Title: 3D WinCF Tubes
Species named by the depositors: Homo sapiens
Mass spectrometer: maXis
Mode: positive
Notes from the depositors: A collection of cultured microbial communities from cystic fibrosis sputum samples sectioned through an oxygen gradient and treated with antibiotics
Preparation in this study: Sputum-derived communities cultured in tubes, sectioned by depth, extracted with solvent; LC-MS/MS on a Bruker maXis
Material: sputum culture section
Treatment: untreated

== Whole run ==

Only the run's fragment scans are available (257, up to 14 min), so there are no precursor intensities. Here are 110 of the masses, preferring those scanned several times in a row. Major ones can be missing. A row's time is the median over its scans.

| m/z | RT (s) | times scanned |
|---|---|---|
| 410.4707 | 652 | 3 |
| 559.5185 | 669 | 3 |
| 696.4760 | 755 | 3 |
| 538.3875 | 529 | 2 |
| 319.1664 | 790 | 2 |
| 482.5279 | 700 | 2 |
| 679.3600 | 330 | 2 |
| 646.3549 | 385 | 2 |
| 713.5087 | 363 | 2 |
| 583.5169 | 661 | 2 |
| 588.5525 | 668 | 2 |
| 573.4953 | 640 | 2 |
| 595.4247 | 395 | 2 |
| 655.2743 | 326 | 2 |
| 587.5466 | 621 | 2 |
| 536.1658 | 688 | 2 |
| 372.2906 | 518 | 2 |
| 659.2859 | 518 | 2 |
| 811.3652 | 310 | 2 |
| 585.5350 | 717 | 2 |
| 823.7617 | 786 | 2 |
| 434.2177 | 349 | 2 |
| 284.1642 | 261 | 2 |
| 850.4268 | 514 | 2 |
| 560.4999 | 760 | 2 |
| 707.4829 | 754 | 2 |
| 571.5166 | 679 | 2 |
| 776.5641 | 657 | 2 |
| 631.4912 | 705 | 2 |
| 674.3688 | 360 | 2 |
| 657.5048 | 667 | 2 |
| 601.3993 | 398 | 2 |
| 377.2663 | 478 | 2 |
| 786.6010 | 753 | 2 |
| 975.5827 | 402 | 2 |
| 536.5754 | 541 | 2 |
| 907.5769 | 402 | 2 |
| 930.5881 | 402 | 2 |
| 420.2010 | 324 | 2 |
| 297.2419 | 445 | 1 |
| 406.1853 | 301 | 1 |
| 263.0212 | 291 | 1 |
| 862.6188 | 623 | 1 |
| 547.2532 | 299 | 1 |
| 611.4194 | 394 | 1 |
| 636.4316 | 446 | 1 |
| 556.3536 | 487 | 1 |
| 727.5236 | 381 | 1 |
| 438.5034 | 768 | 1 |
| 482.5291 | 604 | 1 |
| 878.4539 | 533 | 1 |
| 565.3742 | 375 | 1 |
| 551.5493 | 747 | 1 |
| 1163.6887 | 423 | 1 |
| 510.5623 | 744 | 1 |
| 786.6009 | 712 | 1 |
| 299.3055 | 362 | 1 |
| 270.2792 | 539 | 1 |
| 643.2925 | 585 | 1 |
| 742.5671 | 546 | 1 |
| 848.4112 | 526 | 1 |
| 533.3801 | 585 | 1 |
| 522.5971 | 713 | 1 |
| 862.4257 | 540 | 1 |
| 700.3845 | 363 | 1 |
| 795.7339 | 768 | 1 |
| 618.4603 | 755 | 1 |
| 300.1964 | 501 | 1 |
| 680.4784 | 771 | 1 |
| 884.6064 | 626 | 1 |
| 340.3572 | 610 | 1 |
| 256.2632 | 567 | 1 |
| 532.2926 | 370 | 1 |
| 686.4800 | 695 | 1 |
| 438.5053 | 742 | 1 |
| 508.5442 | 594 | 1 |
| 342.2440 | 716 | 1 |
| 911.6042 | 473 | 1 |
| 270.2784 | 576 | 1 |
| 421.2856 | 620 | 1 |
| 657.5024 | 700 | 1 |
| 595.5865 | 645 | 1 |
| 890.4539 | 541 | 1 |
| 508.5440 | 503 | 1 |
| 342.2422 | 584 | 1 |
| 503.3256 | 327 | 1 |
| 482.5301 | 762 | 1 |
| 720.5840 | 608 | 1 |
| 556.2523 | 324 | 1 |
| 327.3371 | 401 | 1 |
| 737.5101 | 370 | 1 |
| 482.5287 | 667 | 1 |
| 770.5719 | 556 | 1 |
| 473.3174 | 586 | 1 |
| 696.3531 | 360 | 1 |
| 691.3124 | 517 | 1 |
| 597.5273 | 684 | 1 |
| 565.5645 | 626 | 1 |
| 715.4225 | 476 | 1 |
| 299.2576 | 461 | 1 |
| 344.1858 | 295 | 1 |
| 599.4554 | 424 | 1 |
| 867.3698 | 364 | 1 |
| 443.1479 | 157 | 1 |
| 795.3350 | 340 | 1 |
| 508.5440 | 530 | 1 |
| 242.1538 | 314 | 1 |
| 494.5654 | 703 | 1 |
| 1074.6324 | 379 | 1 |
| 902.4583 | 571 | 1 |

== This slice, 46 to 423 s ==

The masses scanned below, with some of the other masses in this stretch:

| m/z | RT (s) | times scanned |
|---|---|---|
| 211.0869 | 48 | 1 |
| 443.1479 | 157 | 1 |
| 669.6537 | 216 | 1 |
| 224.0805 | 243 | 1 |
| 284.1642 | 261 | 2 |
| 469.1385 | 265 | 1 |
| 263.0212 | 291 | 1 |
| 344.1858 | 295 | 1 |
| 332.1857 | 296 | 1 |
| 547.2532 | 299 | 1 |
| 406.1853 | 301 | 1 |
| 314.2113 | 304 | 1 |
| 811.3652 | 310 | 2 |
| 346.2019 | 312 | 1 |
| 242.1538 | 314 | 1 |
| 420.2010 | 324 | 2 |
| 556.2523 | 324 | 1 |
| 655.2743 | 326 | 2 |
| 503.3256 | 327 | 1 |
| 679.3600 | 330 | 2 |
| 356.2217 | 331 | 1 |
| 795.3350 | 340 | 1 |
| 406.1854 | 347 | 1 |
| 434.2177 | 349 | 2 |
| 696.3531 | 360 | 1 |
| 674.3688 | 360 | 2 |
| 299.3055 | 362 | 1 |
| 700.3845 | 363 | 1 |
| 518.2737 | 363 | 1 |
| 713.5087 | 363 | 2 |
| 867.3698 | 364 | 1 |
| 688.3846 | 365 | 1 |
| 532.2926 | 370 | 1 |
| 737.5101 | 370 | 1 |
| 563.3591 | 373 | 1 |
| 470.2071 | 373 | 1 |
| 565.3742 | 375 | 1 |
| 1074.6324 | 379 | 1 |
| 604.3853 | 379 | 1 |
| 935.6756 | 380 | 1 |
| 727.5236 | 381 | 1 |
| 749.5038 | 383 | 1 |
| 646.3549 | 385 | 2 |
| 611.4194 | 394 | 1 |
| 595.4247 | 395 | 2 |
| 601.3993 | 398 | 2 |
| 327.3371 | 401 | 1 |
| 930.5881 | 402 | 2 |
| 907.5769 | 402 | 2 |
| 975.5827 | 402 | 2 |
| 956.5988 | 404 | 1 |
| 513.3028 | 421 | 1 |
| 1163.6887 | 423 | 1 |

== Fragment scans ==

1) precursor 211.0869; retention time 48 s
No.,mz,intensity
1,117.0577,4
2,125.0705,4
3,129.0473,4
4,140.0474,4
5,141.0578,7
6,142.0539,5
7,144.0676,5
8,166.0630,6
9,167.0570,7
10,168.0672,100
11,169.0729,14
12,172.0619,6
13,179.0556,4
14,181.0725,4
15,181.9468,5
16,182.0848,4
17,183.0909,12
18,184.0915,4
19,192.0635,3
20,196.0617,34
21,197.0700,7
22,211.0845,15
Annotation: Pyocyanin, C13H10N2O, [M+H]+, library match (level 2). SMILES c1ccc2c(c1)nc1c(=O)cccc-1n2C The isomer 2-Methoxyphenazine (COc1ccc2nc3ccccc3nc2c1) fits about as well. Belongs to Organoheterocyclic compounds > Diazanaphthalenes.
Peaks:
m/z 183.0909 C12H11N2+ loss of CO
m/z 197.0700 C12H9N2O+ loss of CH2
m/z 211.0845 precursor

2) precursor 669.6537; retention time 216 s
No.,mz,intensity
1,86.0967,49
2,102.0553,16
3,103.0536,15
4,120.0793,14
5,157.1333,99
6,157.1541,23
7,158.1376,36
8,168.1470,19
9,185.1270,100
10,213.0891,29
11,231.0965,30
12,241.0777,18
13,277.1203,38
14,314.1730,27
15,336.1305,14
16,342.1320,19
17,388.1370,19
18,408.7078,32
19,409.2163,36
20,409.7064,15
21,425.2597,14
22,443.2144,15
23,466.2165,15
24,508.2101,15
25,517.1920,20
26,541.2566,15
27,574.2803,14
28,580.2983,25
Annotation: Fragments with one fitting formula: 103.0536 C8H7+, 102.0553 C4H8NO2+, 86.0967 C5H12N+. Commonly read as 86.0967 (leucine or isoleucine immonium), though other structures fit. Tentative formulas, best first: C41H85N2O4+ 0.14. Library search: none.

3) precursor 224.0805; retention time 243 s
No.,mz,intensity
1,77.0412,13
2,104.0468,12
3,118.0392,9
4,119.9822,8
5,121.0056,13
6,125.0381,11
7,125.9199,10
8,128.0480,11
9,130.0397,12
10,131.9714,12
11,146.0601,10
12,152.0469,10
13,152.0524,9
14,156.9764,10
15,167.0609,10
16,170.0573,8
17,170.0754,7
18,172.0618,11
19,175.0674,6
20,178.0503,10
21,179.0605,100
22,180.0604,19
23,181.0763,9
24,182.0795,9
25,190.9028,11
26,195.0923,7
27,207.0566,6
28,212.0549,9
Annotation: Tentative composition C13H10N3O+.
Peaks:
m/z 118.0392 C6H4N3+
m/z 128.0480 C9H6N+ loss of C4H4N2O
m/z 130.0397 C7H4N3+ loss of C6H6O
m/z 146.0601 C9H8NO+ loss of C4H2N2
m/z 167.0609 C11H7N2+ loss of C2H3NO
m/z 179.0605 C12H7N2+ loss of CH3NO
m/z 181.0763 C12H9N2+ loss of HNCO
Ranked candidates for C13H9N3O [M+H]+:
0.34 phenazine-1-carboxamide, NC(=O)c1cccc2nc3ccccc3nc12
0.66 something else

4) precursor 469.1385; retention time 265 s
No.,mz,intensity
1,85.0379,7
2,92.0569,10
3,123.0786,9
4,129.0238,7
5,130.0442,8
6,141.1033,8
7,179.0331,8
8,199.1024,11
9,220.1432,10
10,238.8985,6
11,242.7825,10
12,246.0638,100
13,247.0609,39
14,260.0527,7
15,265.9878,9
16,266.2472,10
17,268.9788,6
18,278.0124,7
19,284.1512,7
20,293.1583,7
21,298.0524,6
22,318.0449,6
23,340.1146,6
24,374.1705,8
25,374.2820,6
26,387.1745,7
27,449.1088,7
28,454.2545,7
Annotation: Likely formula C13H9N3O ([2M+Na]+, ion C26H18N6NaO2+). Another ion of the same compound would help confirm this.
Peaks:
m/z 260.0527 C12H7N5NaO+

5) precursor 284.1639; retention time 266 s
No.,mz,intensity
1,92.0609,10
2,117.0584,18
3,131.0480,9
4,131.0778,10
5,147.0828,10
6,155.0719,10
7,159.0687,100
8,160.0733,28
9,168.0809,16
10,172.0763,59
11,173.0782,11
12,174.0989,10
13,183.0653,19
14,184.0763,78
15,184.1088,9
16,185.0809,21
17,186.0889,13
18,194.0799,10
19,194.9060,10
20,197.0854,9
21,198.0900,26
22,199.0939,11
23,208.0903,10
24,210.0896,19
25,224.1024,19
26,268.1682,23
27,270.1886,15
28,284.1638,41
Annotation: Tentative formulas, best first: C18H22NO2+ 0.85. If right, neutral C18H21NO2, [M+H]+. Under C18H22NO2+: fragments: 210.0896 C14H12NO+, 198.0900 C13H12NO+, 184.0763 C12H10NO+, 172.0763 C11H10NO+, 168.0809 C12H10N+, 131.0480 C9H7O+. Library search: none.

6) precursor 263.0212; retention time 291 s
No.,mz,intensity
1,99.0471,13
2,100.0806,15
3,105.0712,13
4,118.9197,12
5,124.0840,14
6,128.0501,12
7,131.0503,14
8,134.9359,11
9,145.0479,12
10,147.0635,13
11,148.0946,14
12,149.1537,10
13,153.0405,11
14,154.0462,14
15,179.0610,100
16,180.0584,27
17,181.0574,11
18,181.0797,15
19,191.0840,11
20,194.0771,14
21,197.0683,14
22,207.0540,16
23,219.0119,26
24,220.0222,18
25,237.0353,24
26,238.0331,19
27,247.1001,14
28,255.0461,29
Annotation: Tentative composition C13H8KN2O2+. Another ion of the same compound would help confirm this. Much of the strong signal is not assigned to this ion.

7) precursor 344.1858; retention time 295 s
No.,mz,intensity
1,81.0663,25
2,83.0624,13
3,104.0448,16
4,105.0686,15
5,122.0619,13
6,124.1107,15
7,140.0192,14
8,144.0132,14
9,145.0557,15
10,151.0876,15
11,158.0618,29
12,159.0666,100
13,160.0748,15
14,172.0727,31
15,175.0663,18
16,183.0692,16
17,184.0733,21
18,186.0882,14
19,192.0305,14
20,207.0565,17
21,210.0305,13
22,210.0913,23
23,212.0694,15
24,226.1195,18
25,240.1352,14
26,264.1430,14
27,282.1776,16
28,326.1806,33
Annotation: Tentative composition C20H26NO4+.

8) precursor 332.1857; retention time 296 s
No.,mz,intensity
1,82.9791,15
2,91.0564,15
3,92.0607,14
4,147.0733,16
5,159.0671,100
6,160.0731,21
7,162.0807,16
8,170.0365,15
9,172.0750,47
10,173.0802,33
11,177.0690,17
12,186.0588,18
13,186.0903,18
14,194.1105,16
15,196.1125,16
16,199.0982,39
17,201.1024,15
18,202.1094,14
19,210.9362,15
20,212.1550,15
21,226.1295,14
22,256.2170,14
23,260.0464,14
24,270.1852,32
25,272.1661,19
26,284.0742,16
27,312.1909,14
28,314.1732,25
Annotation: Tentative composition C19H26NO4+.
Peaks:
m/z 172.0750 C11H10NO+
m/z 173.0802 C8H13O4+
m/z 177.0690 C14H9+
m/z 186.0903 C12H12NO+
m/z 196.1125 C14H14N+
m/z 270.1852 C18H24NO+ loss of CH2O3
m/z 314.1732 C19H24NO3+ loss of H2O

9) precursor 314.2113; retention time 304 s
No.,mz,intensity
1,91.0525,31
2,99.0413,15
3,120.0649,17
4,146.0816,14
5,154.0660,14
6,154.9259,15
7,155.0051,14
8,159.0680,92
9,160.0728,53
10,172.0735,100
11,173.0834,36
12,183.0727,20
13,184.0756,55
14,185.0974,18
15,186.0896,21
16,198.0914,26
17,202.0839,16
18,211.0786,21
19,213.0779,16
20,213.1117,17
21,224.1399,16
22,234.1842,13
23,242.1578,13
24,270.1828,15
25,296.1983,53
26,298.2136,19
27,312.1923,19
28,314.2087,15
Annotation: Mass differences fit H2O to 296.1983. No formula scored well. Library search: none.

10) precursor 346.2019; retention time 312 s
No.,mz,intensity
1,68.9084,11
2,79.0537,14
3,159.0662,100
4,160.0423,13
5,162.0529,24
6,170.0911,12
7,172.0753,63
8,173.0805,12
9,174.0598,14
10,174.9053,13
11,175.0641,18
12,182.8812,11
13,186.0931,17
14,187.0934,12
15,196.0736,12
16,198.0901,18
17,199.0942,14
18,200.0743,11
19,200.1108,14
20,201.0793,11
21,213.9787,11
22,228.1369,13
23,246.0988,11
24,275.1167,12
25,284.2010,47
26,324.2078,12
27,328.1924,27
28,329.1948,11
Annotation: The ion is C20H28NO4+.
Peaks:
m/z 79.0537 C6H7+
m/z 172.0753 C11H10NO+
m/z 198.0901 C13H12NO+
m/z 199.0942 C10H15O4+
m/z 228.1369 C15H18NO+
m/z 284.2010 C19H26NO+ loss of CH2O3
m/z 328.1924 C20H26NO3+ loss of H2O

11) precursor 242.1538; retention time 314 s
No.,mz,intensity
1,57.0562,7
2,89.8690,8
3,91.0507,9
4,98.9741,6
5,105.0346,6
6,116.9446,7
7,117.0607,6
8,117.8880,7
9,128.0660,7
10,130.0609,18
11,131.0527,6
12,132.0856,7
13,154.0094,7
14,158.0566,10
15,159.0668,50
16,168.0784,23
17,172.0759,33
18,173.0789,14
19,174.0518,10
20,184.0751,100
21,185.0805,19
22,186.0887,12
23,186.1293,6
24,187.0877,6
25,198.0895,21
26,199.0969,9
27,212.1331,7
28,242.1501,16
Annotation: Tentative formulas, best first: C16H20NO+ 0.88. If right, neutral C16H19NO, [M+H]+. Under C16H20NO+: assigned ions: 198.0895 C13H12NO+, 184.0751 C12H10NO+, 172.0759 C11H10NO+. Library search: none.

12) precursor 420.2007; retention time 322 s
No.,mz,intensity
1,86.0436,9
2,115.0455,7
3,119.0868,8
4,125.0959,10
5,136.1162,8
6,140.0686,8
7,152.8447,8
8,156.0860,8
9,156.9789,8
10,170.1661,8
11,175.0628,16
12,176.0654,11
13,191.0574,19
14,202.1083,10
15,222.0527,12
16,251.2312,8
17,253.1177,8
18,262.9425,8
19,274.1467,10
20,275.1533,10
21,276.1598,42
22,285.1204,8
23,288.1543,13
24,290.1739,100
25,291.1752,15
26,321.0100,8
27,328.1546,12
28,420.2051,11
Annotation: Tentative composition C22H30NO7+.
Peaks:
m/z 125.0959 C8H13O+
m/z 202.1083 C9H16NO4+
m/z 222.0527 C14H8NO2+
m/z 276.1598 C16H22NO3+
m/z 290.1739 C17H24NO3+
m/z 328.1546 C19H22NO4+ loss of C3H8O3
m/z 420.2051 precursor

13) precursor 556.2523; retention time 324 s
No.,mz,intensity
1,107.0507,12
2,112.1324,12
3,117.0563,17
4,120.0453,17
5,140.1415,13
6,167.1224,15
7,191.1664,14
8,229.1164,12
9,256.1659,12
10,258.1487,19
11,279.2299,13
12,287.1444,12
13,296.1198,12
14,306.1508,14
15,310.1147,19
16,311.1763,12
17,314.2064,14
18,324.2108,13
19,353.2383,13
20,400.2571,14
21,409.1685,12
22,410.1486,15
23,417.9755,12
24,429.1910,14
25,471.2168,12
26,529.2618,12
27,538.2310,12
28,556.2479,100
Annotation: Tentative composition C29H35N5NaO5+. Another ion of the same compound would help confirm this.
Peaks:
m/z 120.0453 C7H6NO+
m/z 258.1487 C16H20NO2+
m/z 306.1508 C12H21N5NaO3+
m/z 556.2479 precursor

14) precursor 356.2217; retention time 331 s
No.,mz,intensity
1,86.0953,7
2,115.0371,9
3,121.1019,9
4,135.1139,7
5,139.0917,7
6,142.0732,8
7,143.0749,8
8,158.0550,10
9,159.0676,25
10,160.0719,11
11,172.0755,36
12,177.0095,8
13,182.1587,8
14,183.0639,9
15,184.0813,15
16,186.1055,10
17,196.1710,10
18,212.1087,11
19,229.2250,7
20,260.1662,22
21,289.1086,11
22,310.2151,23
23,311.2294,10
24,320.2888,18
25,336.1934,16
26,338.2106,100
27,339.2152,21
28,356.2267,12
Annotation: The ion is C22H30NO3+.
Peaks:
m/z 86.0953 C5H12N+
m/z 121.1019 C9H13+
m/z 172.0755 C11H10NO+
m/z 310.2151 C21H28NO+ loss of CH2O2
m/z 338.2106 C22H28NO2+ loss of H2O

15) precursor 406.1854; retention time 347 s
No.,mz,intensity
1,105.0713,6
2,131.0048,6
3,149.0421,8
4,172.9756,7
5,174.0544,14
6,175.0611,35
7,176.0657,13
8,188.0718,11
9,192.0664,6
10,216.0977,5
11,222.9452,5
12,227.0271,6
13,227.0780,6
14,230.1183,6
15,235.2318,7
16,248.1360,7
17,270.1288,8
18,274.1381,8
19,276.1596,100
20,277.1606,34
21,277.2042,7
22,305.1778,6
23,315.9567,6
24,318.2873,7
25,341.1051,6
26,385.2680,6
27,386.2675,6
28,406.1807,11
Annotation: Tentative composition C21H28NO7+.
Peaks:
m/z 174.0544 C10H8NO2+
m/z 192.0664 C10H10NO3+
m/z 230.1183 C14H16NO2+
m/z 270.1288 C20H16N+
m/z 276.1596 C16H22NO3+
m/z 406.1807 precursor

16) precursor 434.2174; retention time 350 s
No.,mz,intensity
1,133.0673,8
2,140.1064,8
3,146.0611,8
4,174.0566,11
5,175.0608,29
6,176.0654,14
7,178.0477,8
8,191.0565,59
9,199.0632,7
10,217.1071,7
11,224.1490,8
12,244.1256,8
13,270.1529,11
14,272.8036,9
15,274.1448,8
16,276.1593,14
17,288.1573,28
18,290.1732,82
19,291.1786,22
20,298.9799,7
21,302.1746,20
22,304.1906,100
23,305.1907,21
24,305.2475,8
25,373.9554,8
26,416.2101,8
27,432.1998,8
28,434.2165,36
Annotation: Tentative composition C23H32NO7+.
Peaks:
m/z 140.1064 C8H14NO+
m/z 175.0608 C7H11O5+
m/z 178.0477 C9H8NO3+
m/z 217.1071 C10H17O5+
m/z 224.1490 C9H22NO5+
m/z 270.1529 C10H24NO7+
m/z 274.1448 C16H20NO3+
m/z 276.1593 C16H22NO3+
m/z 288.1573 C17H22NO3+
m/z 290.1732 C17H24NO3+
m/z 302.1746 C18H24NO3+
m/z 304.1906 C18H26NO3+
m/z 305.1907 C22H25O+
m/z 434.2165 precursor

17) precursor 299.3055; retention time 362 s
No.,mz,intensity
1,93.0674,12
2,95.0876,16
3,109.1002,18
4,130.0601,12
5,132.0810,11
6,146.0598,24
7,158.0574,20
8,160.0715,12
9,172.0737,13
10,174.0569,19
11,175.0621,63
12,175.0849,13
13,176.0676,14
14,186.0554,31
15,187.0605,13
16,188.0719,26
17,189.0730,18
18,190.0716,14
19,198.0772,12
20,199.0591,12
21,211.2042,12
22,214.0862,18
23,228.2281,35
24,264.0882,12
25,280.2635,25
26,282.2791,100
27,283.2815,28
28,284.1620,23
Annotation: Tentative composition C18H39N2O+. Much of the strong signal is not assigned to this ion.

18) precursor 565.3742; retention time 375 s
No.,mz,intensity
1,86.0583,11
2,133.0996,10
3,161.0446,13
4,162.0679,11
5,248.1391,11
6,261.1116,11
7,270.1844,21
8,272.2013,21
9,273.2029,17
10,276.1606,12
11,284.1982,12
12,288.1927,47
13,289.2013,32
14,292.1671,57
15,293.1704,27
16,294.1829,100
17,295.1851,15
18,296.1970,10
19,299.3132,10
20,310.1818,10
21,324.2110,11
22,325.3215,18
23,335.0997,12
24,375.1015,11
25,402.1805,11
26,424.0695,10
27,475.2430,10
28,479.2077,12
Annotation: Tentative composition C36H50N2NaO2+. Another ion of the same compound would help confirm this.
Peaks:
m/z 86.0583 C4H8NO+
m/z 248.1391 C16H19NNa+
m/z 270.1844 C18H24NO+
m/z 272.2013 C18H26NO+
m/z 296.1970 C18H27NNaO+
m/z 310.1818 C20H24NO2+
m/z 325.3215 C20H41N2O+

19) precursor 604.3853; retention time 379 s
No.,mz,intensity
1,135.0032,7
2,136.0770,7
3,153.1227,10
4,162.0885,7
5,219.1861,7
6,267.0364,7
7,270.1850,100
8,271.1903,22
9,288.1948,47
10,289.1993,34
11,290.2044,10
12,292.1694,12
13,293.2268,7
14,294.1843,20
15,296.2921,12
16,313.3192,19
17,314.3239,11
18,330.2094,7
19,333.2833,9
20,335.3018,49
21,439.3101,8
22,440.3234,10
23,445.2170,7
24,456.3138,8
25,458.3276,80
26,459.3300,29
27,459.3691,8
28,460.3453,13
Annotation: Mass differences fit C6H10O4 to 458.3276. No formula scored well. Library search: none.

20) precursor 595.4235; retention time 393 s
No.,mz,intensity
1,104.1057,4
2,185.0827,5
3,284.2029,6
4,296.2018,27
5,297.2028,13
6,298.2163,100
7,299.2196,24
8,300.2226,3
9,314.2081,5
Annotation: Tentative composition C40H55N2O2+. A better scan would help confirm this.
Peaks:
m/z 296.2018 C20H26NO+
m/z 298.2163 C20H28NO+
m/z 314.2081 C20H28NO2+

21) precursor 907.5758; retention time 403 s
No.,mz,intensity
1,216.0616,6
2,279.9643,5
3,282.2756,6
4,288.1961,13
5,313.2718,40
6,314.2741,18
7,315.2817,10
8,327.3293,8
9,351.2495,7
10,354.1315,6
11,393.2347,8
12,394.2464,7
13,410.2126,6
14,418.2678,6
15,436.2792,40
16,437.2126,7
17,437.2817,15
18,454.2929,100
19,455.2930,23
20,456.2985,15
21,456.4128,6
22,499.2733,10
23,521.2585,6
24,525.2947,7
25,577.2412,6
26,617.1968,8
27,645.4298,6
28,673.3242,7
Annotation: The ion is C42H89N2O14P2+. Class: Glycerophospholipids.
Peaks:
m/z 216.0616 C5H15NO6P+
m/z 288.1961 C18H26NO2+
m/z 313.2718 C19H37O3+
m/z 436.2792 C21H43NO6P+

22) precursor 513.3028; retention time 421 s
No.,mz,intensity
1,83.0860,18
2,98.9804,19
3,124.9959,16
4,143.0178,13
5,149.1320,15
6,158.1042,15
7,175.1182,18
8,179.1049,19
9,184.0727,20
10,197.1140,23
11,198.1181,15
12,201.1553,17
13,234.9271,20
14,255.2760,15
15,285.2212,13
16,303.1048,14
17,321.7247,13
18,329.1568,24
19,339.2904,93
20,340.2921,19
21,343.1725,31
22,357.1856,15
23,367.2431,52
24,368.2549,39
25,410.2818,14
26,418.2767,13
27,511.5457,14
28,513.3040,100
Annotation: Mass differences fit C6H10O4 to 367.2431. Fragments with one fitting formula: 149.1320 C11H17+, 83.0860 C6H11+. No formula scored well. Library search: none.

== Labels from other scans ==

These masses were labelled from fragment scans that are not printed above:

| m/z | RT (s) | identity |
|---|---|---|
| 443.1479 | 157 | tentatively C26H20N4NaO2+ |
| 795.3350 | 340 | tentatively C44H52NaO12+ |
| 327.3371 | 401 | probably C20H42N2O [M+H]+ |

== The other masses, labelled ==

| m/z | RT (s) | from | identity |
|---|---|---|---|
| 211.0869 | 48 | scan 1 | putatively Pyocyanin or an isomer, C13H10N2O [M+H]+ |
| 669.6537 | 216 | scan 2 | unassigned |
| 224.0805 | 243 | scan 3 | tentatively C13H10N3O+ |
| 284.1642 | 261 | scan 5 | unassigned |
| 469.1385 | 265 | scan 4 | probably C13H9N3O [2M+Na]+ |
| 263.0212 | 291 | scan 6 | tentatively C13H8KN2O2+ (the spectrum may be mixed) |
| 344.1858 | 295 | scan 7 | tentatively C20H26NO4+ |
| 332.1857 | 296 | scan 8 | tentatively C19H26NO4+ |
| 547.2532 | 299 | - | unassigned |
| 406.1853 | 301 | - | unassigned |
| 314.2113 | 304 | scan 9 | unassigned |
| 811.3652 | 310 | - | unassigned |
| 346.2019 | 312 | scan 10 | C20H28NO4+ |
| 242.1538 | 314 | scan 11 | unassigned |
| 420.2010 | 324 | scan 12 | tentatively C22H30NO7+ |
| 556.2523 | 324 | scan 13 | tentatively C29H35N5NaO5+ |
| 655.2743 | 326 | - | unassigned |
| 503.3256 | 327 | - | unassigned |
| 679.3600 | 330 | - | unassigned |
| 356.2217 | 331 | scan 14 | C22H30NO3+ |
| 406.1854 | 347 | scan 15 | tentatively C21H28NO7+ |
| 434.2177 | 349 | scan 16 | tentatively C23H32NO7+ |
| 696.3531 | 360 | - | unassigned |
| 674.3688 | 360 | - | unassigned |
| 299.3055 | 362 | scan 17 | tentatively C18H39N2O+ (the spectrum may be mixed) |
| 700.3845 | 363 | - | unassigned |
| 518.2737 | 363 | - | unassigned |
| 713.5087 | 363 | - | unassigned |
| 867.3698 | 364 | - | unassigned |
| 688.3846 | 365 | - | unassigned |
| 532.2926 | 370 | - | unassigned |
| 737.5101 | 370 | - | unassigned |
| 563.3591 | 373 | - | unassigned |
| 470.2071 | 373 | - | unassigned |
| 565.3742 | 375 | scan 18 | tentatively C36H50N2NaO2+ |
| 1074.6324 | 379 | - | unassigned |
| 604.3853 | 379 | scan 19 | unassigned |
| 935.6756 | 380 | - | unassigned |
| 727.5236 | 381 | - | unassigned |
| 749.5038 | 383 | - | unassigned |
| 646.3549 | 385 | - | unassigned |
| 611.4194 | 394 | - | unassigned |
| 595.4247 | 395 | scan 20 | tentatively C40H55N2O2+ |
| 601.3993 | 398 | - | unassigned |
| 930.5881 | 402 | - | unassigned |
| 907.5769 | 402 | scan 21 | C42H89N2O14P2+ |
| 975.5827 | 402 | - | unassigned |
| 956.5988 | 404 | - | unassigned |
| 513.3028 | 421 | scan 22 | unassigned |
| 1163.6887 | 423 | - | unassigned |